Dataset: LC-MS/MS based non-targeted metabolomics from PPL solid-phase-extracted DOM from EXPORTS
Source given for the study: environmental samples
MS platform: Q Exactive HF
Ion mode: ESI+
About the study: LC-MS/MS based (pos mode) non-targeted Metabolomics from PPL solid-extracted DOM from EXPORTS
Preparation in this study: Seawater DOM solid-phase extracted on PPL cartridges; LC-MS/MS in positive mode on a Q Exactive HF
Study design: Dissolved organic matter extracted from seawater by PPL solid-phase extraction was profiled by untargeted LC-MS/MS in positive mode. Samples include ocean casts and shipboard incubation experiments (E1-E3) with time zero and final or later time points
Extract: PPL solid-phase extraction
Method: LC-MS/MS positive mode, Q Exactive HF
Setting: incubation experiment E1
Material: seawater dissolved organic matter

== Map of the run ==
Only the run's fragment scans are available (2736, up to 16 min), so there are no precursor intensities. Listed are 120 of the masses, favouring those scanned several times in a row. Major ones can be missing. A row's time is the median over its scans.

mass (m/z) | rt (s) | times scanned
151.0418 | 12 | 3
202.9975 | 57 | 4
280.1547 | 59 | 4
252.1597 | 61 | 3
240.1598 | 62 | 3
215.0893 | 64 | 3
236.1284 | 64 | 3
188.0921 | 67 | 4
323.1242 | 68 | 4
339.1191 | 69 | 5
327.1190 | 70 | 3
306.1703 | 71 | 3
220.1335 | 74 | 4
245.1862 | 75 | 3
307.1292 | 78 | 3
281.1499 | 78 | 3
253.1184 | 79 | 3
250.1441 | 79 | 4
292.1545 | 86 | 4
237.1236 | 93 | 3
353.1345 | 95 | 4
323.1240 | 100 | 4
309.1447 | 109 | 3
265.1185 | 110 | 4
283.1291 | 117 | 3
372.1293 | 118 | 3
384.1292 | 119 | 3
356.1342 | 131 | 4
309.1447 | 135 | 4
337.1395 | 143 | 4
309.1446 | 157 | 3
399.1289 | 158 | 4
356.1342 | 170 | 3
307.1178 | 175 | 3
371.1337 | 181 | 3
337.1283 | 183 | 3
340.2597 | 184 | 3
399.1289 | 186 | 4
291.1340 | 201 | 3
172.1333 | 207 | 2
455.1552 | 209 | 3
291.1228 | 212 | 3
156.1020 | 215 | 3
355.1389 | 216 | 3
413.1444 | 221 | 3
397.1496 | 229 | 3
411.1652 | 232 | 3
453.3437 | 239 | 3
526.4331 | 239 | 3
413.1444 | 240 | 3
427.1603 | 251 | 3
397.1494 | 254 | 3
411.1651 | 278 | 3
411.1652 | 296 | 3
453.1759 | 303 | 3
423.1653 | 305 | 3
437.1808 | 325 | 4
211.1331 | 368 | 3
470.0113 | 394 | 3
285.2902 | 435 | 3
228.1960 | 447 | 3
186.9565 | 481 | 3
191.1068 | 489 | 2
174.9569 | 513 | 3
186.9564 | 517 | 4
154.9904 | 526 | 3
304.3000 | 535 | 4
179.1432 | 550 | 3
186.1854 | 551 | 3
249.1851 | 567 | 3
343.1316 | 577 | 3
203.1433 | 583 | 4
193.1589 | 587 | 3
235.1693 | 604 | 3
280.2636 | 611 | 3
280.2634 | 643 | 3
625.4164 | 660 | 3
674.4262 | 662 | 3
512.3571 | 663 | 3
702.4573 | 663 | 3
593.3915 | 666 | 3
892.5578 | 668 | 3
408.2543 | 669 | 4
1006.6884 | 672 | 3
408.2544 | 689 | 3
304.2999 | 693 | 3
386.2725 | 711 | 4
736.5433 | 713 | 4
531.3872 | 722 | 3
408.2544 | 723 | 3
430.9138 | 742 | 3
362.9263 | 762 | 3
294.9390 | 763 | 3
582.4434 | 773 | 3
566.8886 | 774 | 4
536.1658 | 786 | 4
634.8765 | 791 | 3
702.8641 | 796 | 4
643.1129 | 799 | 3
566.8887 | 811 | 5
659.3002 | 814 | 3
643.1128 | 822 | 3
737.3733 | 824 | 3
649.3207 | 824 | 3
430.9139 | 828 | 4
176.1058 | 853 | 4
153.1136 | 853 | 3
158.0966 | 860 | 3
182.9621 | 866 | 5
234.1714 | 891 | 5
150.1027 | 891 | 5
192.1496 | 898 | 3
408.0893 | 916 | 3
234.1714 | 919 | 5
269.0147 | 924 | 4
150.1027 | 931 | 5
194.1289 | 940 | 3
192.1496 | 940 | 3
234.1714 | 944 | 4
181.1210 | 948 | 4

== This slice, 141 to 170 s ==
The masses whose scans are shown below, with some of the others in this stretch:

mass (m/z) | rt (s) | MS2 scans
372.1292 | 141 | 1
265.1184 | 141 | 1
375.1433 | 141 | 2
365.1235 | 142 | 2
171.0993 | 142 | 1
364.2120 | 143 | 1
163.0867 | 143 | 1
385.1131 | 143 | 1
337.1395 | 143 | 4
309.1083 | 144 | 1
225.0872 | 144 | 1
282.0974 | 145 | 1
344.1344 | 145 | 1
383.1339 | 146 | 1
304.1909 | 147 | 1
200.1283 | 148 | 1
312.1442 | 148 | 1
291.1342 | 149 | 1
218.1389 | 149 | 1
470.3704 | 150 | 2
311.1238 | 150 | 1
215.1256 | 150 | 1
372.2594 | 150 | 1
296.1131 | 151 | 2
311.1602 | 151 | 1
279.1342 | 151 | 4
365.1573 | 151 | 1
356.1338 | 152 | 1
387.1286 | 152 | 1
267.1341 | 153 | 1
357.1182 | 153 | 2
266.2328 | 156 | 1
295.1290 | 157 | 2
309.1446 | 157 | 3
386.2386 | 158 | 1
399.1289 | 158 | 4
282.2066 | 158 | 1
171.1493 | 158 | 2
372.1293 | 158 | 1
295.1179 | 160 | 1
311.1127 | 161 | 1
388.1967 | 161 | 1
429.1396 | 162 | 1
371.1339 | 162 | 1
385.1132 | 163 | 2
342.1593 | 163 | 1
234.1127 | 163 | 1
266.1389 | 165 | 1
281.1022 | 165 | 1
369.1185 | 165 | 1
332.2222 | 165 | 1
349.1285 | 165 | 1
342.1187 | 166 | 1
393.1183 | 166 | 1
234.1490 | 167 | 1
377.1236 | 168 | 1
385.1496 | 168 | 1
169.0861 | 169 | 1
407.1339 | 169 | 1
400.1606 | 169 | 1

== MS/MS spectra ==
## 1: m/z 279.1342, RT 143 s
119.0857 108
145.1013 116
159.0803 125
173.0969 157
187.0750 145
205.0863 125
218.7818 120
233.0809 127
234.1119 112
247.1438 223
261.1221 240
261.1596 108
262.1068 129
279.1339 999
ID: Ion formula probably C14H19N2O4+. This scan alone may not settle the call. (p = 0.82).
Peak assignments: m/z 119.0857 C9H11+; m/z 145.1013 C11H13+; m/z 159.0803 C11H11O+; m/z 173.0969 C12H13O+; m/z 187.0750 C12H11O2+ (C2H8N2O2 lost); m/z 205.0863 C12H13O3+ (C2H6N2O lost); m/z 233.0809 C13H13O4+ (CH6N2 lost); m/z 279.1339 C14H19N2O4+ (precursor)

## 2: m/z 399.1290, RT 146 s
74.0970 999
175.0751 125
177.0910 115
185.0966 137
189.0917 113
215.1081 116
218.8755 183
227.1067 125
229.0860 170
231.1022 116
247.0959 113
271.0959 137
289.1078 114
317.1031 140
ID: C18H23O10+; most likely C18H22O10 as [M+H]+. No structure assigned. (p = 0.74).
Peak assignments: m/z 175.0751 C11H11O2+; m/z 177.0910 C11H13O2+; m/z 185.0966 C13H13O+; m/z 189.0917 C12H13O2+; m/z 215.1081 C14H15O2+; m/z 227.1067 C15H15O2+; m/z 229.0860 C14H13O3+; m/z 231.1022 C14H15O3+; m/z 289.1078 C16H17O5+; m/z 317.1031 C17H17O6+

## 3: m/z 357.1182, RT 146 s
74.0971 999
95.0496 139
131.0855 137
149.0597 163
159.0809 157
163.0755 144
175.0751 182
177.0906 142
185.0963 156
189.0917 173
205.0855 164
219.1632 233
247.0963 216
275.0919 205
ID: Ion formula probably C16H21O9+. This scan alone may not settle the call. (p = 0.83).
Peak assignments: m/z 95.0496 C6H7O+; m/z 131.0855 C10H11+; m/z 149.0597 C9H9O2+; m/z 159.0809 C11H11O+; m/z 163.0755 C10H11O2+; m/z 175.0751 C11H11O2+; m/z 177.0906 C11H13O2+; m/z 185.0963 C13H13O+; m/z 189.0917 C12H13O2+; m/z 275.0919 C15H15O5+

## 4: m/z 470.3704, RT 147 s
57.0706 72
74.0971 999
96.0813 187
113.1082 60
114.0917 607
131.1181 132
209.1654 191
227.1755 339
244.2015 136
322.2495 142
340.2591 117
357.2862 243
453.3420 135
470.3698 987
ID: C24H48N5O4+; most likely C24H47N5O4 as [M+H]+. No structure assigned. (p = 0.83).
Candidates for C24H47N5O4 [M+H]+, with the chance of each: NCCCCCC(=O)NCCCCCC(=O)NCCCCCC(=O)NCCCCCC(N)=O (in silico) (0.15); none of these (0.85)
Peak assignments: m/z 57.0706 C4H9+; m/z 74.0971 C4H12N+; m/z 96.0813 C6H10N+; m/z 113.1082 C6H13N2+; m/z 114.0917 C6H12NO+; m/z 131.1181 C6H15N2O+; m/z 209.1654 C12H21N2O+; m/z 227.1755 C12H23N2O2+; m/z 322.2495 C18H32N3O2+; m/z 357.2862 C18H37N4O3+; m/z 470.3698 C24H48N5O4+ (precursor)

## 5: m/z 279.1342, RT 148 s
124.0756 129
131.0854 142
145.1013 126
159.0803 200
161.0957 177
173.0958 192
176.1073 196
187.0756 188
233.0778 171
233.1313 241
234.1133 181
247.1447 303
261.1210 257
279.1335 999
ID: C14H19N2O4+; most likely C14H18N2O4 as [M+H]+. No structure assigned. This scan alone may not settle the call. (p = 0.77).
Candidates for C14H18N2O4 [M+H]+, with the chance of each: C=CCC1(C(C)C#CC(C)O)C(=O)NC(=O)N(C)C1=O (0.10); none of these (0.90)
Peak assignments: m/z 124.0756 C7H10NO+; m/z 131.0854 C10H11+; m/z 145.1013 C11H13+; m/z 159.0803 C11H11O+; m/z 161.0957 C11H13O+; m/z 173.0958 C12H13O+; m/z 176.1073 C11H14NO+; m/z 187.0756 C12H11O2+ (C2H8N2O2 lost); m/z 234.1133 C13H16NO3+ (CH3NO lost); m/z 279.1335 C14H19N2O4+ (precursor)

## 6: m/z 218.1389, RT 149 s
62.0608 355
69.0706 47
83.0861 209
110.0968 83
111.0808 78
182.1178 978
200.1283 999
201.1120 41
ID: Ion formula C10H20NO4+; adduct and structure open. (p = 1.00).
Peak assignments: m/z 62.0608 C2H8NO+; m/z 69.0706 C5H9+; m/z 83.0861 C6H11+; m/z 110.0968 C7H12N+; m/z 111.0808 C7H11O+; m/z 182.1178 C10H16NO2+ (2 H2O lost); m/z 200.1283 C10H18NO3+ (H2O lost); m/z 201.1120 C10H17O4+ (NH3 lost)

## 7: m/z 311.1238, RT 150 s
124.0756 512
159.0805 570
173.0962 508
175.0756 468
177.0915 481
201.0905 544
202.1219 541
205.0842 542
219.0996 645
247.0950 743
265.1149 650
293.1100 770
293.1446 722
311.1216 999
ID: C14H19N2O6+; most likely C14H18N2O6 as [M+H]+. No structure assigned. This scan alone may not settle the call. (p = 0.74).
Peak assignments: m/z 124.0756 C7H10NO+; m/z 159.0805 C11H11O+; m/z 173.0962 C12H13O+; m/z 175.0756 C11H11O2+; m/z 177.0915 C11H13O2+; m/z 311.1216 C14H19N2O6+ (precursor)

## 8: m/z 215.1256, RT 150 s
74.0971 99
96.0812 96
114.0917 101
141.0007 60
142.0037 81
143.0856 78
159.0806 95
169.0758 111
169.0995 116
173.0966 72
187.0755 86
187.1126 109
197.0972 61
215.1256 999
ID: Ion formula C9H20NaO4+; adduct and structure open. Another ion of the same compound would help confirm this.

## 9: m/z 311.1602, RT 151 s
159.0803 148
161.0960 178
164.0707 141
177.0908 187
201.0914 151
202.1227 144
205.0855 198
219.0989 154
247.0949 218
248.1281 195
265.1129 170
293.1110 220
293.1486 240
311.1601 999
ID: Ion formula probably C15H23N2O5+. Another ion of the same compound would help confirm this. (p = 0.87).
Peak assignments: m/z 159.0803 C11H11O+; m/z 161.0960 C11H13O+; m/z 164.0707 C9H10NO2+; m/z 177.0908 C11H13O2+; m/z 201.0914 C13H13O2+; m/z 202.1227 C13H16NO+; m/z 219.0989 C8H15N2O5+ (C7H8 lost); m/z 248.1281 C14H18NO3+ (CH5NO2 lost); m/z 311.1601 C15H23N2O5+ (precursor)

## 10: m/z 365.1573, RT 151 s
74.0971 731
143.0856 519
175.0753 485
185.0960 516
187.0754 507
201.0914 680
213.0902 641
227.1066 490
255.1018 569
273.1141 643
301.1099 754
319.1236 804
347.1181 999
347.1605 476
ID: Probably not a sample metabolite as such: calcium adduct ion, CaC17H29N2O2S+. (p = 0.69)

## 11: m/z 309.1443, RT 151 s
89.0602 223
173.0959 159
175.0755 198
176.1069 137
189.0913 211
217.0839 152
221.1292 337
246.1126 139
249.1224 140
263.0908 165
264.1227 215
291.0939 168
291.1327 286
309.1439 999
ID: Ion formula probably C15H21N2O5+. (p = 0.84).
Peak assignments: m/z 89.0602 C4H9O2+; m/z 173.0959 C12H13O+; m/z 175.0755 C11H11O2+; m/z 176.1069 C11H14NO+; m/z 189.0913 C12H13O2+; m/z 221.1292 C12H17N2O2+ (C3H4O3 lost); m/z 246.1126 C14H16NO3+ (CH5NO2 lost); m/z 309.1439 C15H21N2O5+ (precursor)

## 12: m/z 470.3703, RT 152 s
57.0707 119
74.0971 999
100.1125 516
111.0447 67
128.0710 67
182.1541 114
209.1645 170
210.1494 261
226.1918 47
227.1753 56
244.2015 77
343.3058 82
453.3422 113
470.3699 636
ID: C24H48N5O4+; most likely C24H47N5O4 as [M+H]+. No structure assigned. (p = 0.86).
Peak assignments: m/z 57.0707 C4H9+; m/z 74.0971 C4H12N+; m/z 100.1125 C6H14N+; m/z 111.0447 C6H7O2+; m/z 128.0710 C6H10NO2+; m/z 182.1541 C11H20NO+; m/z 210.1494 C12H20NO2+; m/z 226.1918 C12H24N3O+; m/z 227.1753 C12H23N2O2+; m/z 470.3699 C24H48N5O4+ (precursor)

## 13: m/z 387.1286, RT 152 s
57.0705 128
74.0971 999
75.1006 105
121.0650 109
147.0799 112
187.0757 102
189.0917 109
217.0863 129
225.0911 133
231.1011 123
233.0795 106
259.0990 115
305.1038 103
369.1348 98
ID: By mass alone: 121.0650 C8H9O+, 74.0971 C4H12N+, 57.0705 C4H9+.

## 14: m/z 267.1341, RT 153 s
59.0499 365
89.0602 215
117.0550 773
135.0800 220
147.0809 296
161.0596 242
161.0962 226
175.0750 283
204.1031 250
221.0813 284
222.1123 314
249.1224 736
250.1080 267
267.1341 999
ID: Ion formula probably C13H19N2O4+. (p = 0.77).
Peak assignments: m/z 59.0499 C3H7O+; m/z 89.0602 C4H9O2+; m/z 117.0550 C5H9O3+; m/z 135.0800 C9H11O+; m/z 147.0809 C10H11O+; m/z 161.0596 C10H9O2+; m/z 161.0962 C11H13O+; m/z 175.0750 C11H11O2+ (C2H8N2O2 lost); m/z 204.1031 C12H14NO2+ (CH5NO2 lost); m/z 221.0813 C12H13O4+ (CH6N2 lost); m/z 222.1123 C12H16NO3+ (CH3NO lost); m/z 250.1080 C13H16NO4+ (NH3 lost); m/z 267.1341 C13H19N2O4+ (precursor)

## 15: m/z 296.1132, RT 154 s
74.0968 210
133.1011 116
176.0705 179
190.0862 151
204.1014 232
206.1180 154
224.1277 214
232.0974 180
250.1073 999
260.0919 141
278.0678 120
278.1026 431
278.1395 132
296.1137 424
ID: Ion formula C14H18NO6+; adduct and structure open. (p = 1.00).
Peak assignments: m/z 74.0968 C4H12N+; m/z 133.1011 C10H13+; m/z 176.0705 C10H10NO2+; m/z 190.0862 C11H12NO2+; m/z 206.1180 C12H16NO2+ (C2H2O4 lost); m/z 232.0974 C13H14NO3+ (CH2O2 + H2O lost); m/z 250.1073 C13H16NO4+ (CH2O2 lost); m/z 260.0919 C14H14NO4+ (2 H2O lost); m/z 278.1026 C14H16NO5+ (H2O lost); m/z 296.1137 C14H18NO6+ (precursor)

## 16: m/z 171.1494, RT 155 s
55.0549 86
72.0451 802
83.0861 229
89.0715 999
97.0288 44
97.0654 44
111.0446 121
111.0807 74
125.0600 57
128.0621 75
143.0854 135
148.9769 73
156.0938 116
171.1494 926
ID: C9H19N2O+; most likely C9H18N2O as [M+H]+. No structure assigned. (p = 0.87).
Candidates for C9H18N2O [M+H]+, with the chance of each: 3-Cyclohexyl-1,1-dimethylurea, CN(C)C(=O)NC1CCCCC1 (0.23); none of these (0.77)
Peak assignments: m/z 55.0549 C4H7+; m/z 72.0451 C3H6NO+ (C6H13N lost); m/z 83.0861 C6H11+ (C3H8N2O lost); m/z 89.0715 C3H9N2O+ (C6H10 lost); m/z 97.0654 C6H9O+ (C3H10N2 lost); m/z 111.0807 C7H11O+ (C2H8N2 lost); m/z 171.1494 C9H19N2O+ (precursor)

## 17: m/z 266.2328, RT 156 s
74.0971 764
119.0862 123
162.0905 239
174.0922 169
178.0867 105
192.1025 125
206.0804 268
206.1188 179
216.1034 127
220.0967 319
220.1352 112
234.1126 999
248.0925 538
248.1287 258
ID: Ion formula probably C13H32NO4+. This spectrum alone may not be enough to confirm it. Some main peaks are unassigned, so the spectrum may be mixed.

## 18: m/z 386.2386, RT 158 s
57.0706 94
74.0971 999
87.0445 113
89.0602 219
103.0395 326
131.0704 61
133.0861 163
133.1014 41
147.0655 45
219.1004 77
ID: Ion formula probably C16H36NO9+. (p = 0.84).
Peak assignments: m/z 57.0706 C4H9+; m/z 87.0445 C4H7O2+; m/z 89.0602 C4H9O2+; m/z 103.0395 C4H7O3+; m/z 131.0704 C6H11O3+; m/z 133.0861 C6H13O3+; m/z 133.1014 C10H13+; m/z 147.0655 C6H11O4+

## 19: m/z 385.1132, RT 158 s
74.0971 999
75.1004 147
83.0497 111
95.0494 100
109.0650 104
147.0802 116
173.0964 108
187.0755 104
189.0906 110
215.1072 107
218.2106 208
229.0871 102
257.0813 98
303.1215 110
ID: Ion formula probably C17H21O10+. This scan alone may not settle the call. Some main peaks are unassigned, so the spectrum may be mixed.

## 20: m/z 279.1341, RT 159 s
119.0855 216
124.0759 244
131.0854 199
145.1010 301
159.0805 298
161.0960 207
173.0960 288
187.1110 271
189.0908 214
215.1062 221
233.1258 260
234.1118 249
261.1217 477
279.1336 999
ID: Ion formula probably C14H19N2O4+. This scan alone may not settle the call. (p = 0.81).
Candidates for C14H18N2O4 [M+H]+, with the chance of each: Moskene, Cc1c([N+](=O)[O-])cc2c(c1[N+](=O)[O-])C(C)(C)CC2(C)C (0.27); none of these (0.73)
Peak assignments: m/z 119.0855 C9H11+; m/z 124.0759 C7H10NO+; m/z 131.0854 C10H11+; m/z 145.1010 C11H13+; m/z 159.0805 C11H11O+; m/z 161.0960 C11H13O+; m/z 173.0960 C12H13O+; m/z 189.0908 C12H13O2+ (C2H6N2O2 lost); m/z 279.1336 C14H19N2O4+ (precursor)

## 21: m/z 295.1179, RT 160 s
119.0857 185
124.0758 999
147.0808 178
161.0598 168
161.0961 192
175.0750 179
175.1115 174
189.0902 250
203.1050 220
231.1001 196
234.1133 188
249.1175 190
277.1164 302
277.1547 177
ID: C15H19O6+; most likely C15H18O6 as [M+H]+. No structure assigned. (p = 0.77).
Peak assignments: m/z 119.0857 C9H11+; m/z 147.0808 C10H11O+; m/z 161.0598 C10H9O2+; m/z 161.0961 C11H13O+; m/z 175.0750 C11H11O2+; m/z 175.1115 C12H15O+

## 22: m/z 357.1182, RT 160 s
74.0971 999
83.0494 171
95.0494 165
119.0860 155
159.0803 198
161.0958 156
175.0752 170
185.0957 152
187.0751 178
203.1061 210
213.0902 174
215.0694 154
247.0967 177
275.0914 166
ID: Ion formula probably C16H21O9+. (p = 0.60).
Candidates for C16H20O9 [M+H]+, with the chance of each: Veranisatin B, COC(=O)C1(O)C2CC3(C(C)CCC3(O)C13COC3=O)C(O)C(=O)O2 (0.20); none of these (0.80)
Peak assignments: m/z 83.0494 C5H7O+; m/z 95.0494 C6H7O+; m/z 119.0860 C9H11+; m/z 159.0803 C11H11O+; m/z 161.0958 C11H13O+; m/z 175.0752 C11H11O2+; m/z 187.0751 C12H11O2+; m/z 247.0967 C14H15O4+; m/z 275.0914 C15H15O5+

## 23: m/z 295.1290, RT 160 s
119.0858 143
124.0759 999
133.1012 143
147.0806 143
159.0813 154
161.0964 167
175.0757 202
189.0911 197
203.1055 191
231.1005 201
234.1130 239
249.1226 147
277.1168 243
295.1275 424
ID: Ion formula C14H19N2O5+; adduct and structure open. (p = 0.99).
Peak assignments: m/z 119.0858 C9H11+; m/z 124.0759 C7H10NO+; m/z 133.1012 C10H13+; m/z 147.0806 C10H11O+; m/z 159.0813 C11H11O+; m/z 161.0964 C11H13O+; m/z 175.0757 C11H11O2+; m/z 189.0911 C12H13O2+; m/z 234.1130 C13H16NO3+ (CH3NO2 lost); m/z 295.1275 C14H19N2O5+ (precursor)

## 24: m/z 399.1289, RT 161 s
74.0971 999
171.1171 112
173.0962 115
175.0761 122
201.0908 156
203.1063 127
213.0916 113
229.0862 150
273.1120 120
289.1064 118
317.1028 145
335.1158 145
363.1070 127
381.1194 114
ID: C18H23O10+; most likely C18H22O10 as [M+H]+. No structure assigned. (p = 0.73).
Peak assignments: m/z 171.1171 C13H15+; m/z 173.0962 C12H13O+; m/z 175.0761 C11H11O2+; m/z 201.0908 C13H13O2+; m/z 203.1063 C13H15O2+; m/z 213.0916 C14H13O2+; m/z 229.0862 C14H13O3+; m/z 273.1120 C16H17O4+; m/z 317.1028 C17H17O6+; m/z 381.1194 C18H21O9+ (H2O lost)

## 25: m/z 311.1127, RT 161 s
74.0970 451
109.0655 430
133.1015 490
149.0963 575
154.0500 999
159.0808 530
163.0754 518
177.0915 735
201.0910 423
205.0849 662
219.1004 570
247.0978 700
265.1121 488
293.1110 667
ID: C15H19O7+; most likely C15H18O7 as [M+H]+. No structure assigned. (p = 0.81).
Peak assignments: m/z 109.0655 C7H9O+; m/z 133.1015 C10H13+; m/z 149.0963 C10H13O+; m/z 159.0808 C11H11O+; m/z 163.0754 C10H11O2+; m/z 177.0915 C11H13O2+; m/z 201.0910 C13H13O2+; m/z 247.0978 C14H15O4+ (CH2O2 + H2O lost)

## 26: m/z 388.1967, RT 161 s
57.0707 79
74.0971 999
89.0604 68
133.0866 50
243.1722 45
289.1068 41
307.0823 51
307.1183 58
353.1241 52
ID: Ion formula probably C18H30NO8+. This spectrum alone may not be enough to confirm it. (p = 0.75).
Peak assignments: m/z 57.0707 C4H9+; m/z 89.0604 C4H9O2+; m/z 133.0866 C6H13O3+; m/z 307.1183 C16H19O6+

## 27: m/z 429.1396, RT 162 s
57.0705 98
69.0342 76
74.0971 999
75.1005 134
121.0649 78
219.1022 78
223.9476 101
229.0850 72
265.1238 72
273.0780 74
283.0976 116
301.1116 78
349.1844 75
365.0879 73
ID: By mass alone: 121.0649 C8H9O+, 74.0971 C4H12N+, 69.0342 C4H5O+, 57.0705 C4H9+.

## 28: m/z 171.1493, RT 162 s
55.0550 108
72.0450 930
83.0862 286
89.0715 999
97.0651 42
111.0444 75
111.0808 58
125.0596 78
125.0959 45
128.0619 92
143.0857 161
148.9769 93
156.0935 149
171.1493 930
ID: Tentatively 3-Cyclohexyl-1,1-dimethylurea, CN(C)C(=O)NC1CCCCC1 (C9H18N2O, [M+H]+). (p = 0.54).
Candidates for C9H18N2O [M+H]+, with the chance of each: 3-Cyclohexyl-1,1-dimethylurea, CN(C)C(=O)NC1CCCCC1 (0.54); none of these (0.46)
Peak assignments: m/z 55.0550 C4H7+; m/z 72.0450 C3H6NO+ (C6H13N lost); m/z 83.0862 C6H11+ (C3H8N2O lost); m/z 89.0715 C3H9N2O+ (C6H10 lost); m/z 97.0651 C6H9O+ (C3H10N2 lost); m/z 111.0808 C7H11O+ (C2H8N2 lost); m/z 125.0959 C8H13O+ (CH6N2 lost); m/z 171.1493 C9H19N2O+ (precursor)

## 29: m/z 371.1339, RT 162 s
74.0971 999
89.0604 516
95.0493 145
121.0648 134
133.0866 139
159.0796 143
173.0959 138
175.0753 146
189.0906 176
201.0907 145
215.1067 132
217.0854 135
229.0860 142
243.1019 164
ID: C17H23O9+; most likely C17H22O9 as [M+H]+. No structure assigned. (p = 0.78).
Peak assignments: m/z 89.0604 C4H9O2+; m/z 95.0493 C6H7O+; m/z 121.0648 C8H9O+; m/z 133.0866 C6H13O3+; m/z 173.0959 C12H13O+; m/z 175.0753 C11H11O2+; m/z 201.0907 C13H13O2+; m/z 215.1067 C14H15O2+; m/z 229.0860 C14H13O3+; m/z 243.1019 C15H15O3+

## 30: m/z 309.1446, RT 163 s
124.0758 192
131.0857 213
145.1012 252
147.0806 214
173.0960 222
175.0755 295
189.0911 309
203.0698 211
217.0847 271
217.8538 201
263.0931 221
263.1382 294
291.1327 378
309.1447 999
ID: Ion formula probably C15H21N2O5+. (p = 0.58).
Peak assignments: m/z 124.0758 C7H10NO+; m/z 131.0857 C10H11+; m/z 145.1012 C11H13+; m/z 147.0806 C10H11O+; m/z 173.0960 C12H13O+; m/z 175.0755 C11H11O2+; m/z 189.0911 C12H13O2+; m/z 263.0931 C14H15O5+ (CH6N2 lost); m/z 309.1447 C15H21N2O5+ (precursor)

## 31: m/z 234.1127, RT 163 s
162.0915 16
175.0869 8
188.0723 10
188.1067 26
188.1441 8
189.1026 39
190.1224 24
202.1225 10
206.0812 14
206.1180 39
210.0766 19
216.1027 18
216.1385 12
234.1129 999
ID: Ion formula C13H16NO3+; adduct and structure open. (p = 0.99).
Peak assignments: m/z 162.0915 C10H12NO+ (C3H4O2 lost); m/z 188.1067 C12H14NO+ (CH2O2 lost); m/z 190.1224 C12H16NO+ (CO2 lost); m/z 206.0812 C11H12NO3+ (C2H4 lost); m/z 206.1180 C12H16NO2+ (CO lost); m/z 216.1027 C13H14NO2+ (H2O lost); m/z 234.1129 C13H16NO3+ (precursor)

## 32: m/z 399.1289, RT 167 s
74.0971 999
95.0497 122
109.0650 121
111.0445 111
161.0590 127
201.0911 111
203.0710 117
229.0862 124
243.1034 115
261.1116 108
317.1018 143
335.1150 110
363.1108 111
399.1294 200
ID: Ion formula probably C18H23O10+. This scan alone may not settle the call.

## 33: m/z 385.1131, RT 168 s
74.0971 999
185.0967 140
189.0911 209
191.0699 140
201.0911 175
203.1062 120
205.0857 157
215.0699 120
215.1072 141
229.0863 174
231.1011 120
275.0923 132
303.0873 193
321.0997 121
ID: C17H21O10+; most likely C17H20O10 as [M+H]+. No structure assigned. (p = 0.82).
Peak assignments: m/z 185.0967 C13H13O+; m/z 189.0911 C12H13O2+; m/z 191.0699 C11H11O3+; m/z 201.0911 C13H13O2+; m/z 205.0857 C12H13O3+; m/z 215.1072 C14H15O2+; m/z 229.0863 C14H13O3+; m/z 275.0923 C15H15O5+; m/z 303.0873 C16H15O6+

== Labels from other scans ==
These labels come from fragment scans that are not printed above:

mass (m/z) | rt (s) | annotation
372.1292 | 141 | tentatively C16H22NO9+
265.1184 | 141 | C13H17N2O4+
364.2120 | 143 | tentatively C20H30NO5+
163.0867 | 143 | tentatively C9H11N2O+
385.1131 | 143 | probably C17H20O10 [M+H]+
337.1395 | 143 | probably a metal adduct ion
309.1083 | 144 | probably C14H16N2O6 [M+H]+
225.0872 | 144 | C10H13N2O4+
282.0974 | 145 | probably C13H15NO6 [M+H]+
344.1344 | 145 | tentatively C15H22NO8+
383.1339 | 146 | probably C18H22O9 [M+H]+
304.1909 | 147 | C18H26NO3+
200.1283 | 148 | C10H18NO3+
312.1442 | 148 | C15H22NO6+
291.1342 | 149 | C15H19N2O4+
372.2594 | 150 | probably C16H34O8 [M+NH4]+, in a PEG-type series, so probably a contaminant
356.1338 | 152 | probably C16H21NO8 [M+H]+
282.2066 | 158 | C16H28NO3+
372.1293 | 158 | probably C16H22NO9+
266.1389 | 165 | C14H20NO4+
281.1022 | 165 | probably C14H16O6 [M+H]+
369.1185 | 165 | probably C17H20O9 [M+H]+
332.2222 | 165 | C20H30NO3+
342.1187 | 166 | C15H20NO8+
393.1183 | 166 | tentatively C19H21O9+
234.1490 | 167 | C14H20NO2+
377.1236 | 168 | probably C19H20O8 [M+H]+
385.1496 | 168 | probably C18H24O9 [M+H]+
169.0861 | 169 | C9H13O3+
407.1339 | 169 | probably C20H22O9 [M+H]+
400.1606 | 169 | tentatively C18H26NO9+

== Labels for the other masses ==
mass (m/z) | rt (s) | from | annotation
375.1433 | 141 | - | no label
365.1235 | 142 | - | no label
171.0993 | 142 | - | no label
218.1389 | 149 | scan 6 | C10H20NO4+
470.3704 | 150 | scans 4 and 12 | probably C24H47N5O4 [M+H]+
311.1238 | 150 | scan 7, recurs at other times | probably C14H18N2O6 [M+H]+ (perhaps background, or a peak's tail)
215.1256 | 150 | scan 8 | probably C9H20NaO4+
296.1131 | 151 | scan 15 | C14H18NO6+
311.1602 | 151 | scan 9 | tentatively C15H23N2O5+
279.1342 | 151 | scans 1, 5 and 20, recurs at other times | probably C14H18N2O4 [M+H]+ (perhaps background, or a peak's tail)
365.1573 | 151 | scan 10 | probably a calcium adduct ion
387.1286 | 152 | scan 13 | no label
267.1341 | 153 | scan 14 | tentatively C13H19N2O4+
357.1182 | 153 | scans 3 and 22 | tentatively C16H21O9+
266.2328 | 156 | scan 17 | tentatively C13H32NO4+ (the spectrum may be mixed)
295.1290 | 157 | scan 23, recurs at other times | C14H19N2O5+ (perhaps background, or a peak's tail)
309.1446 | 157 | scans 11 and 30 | tentatively C15H21N2O5+
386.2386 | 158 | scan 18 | tentatively C16H36NO9+
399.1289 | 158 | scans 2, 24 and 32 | probably C18H22O10 [M+H]+
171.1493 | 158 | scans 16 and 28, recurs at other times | tentatively 3-Cyclohexyl-1,1-dimethylurea, C9H18N2O [M+H]+ (perhaps background, or a peak's tail)
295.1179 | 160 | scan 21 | probably C15H18O6 [M+H]+
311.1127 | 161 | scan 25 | probably C15H18O7 [M+H]+
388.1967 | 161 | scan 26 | tentatively C18H30NO8+
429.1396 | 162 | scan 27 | no label
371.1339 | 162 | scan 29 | probably C17H22O9 [M+H]+
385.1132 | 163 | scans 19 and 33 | probably C17H20O10 [M+H]+
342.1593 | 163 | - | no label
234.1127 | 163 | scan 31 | C13H16NO3+
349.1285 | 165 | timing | probably [M+H-2H2O]+ of the molecule that gives 385.1496 (C18H24O9)

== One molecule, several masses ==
- At 168 s, 2 masses probably come from one molecule, C18H24O9: 385.1496 [M+H]+ and 349.1285 [M+H-2H2O]+.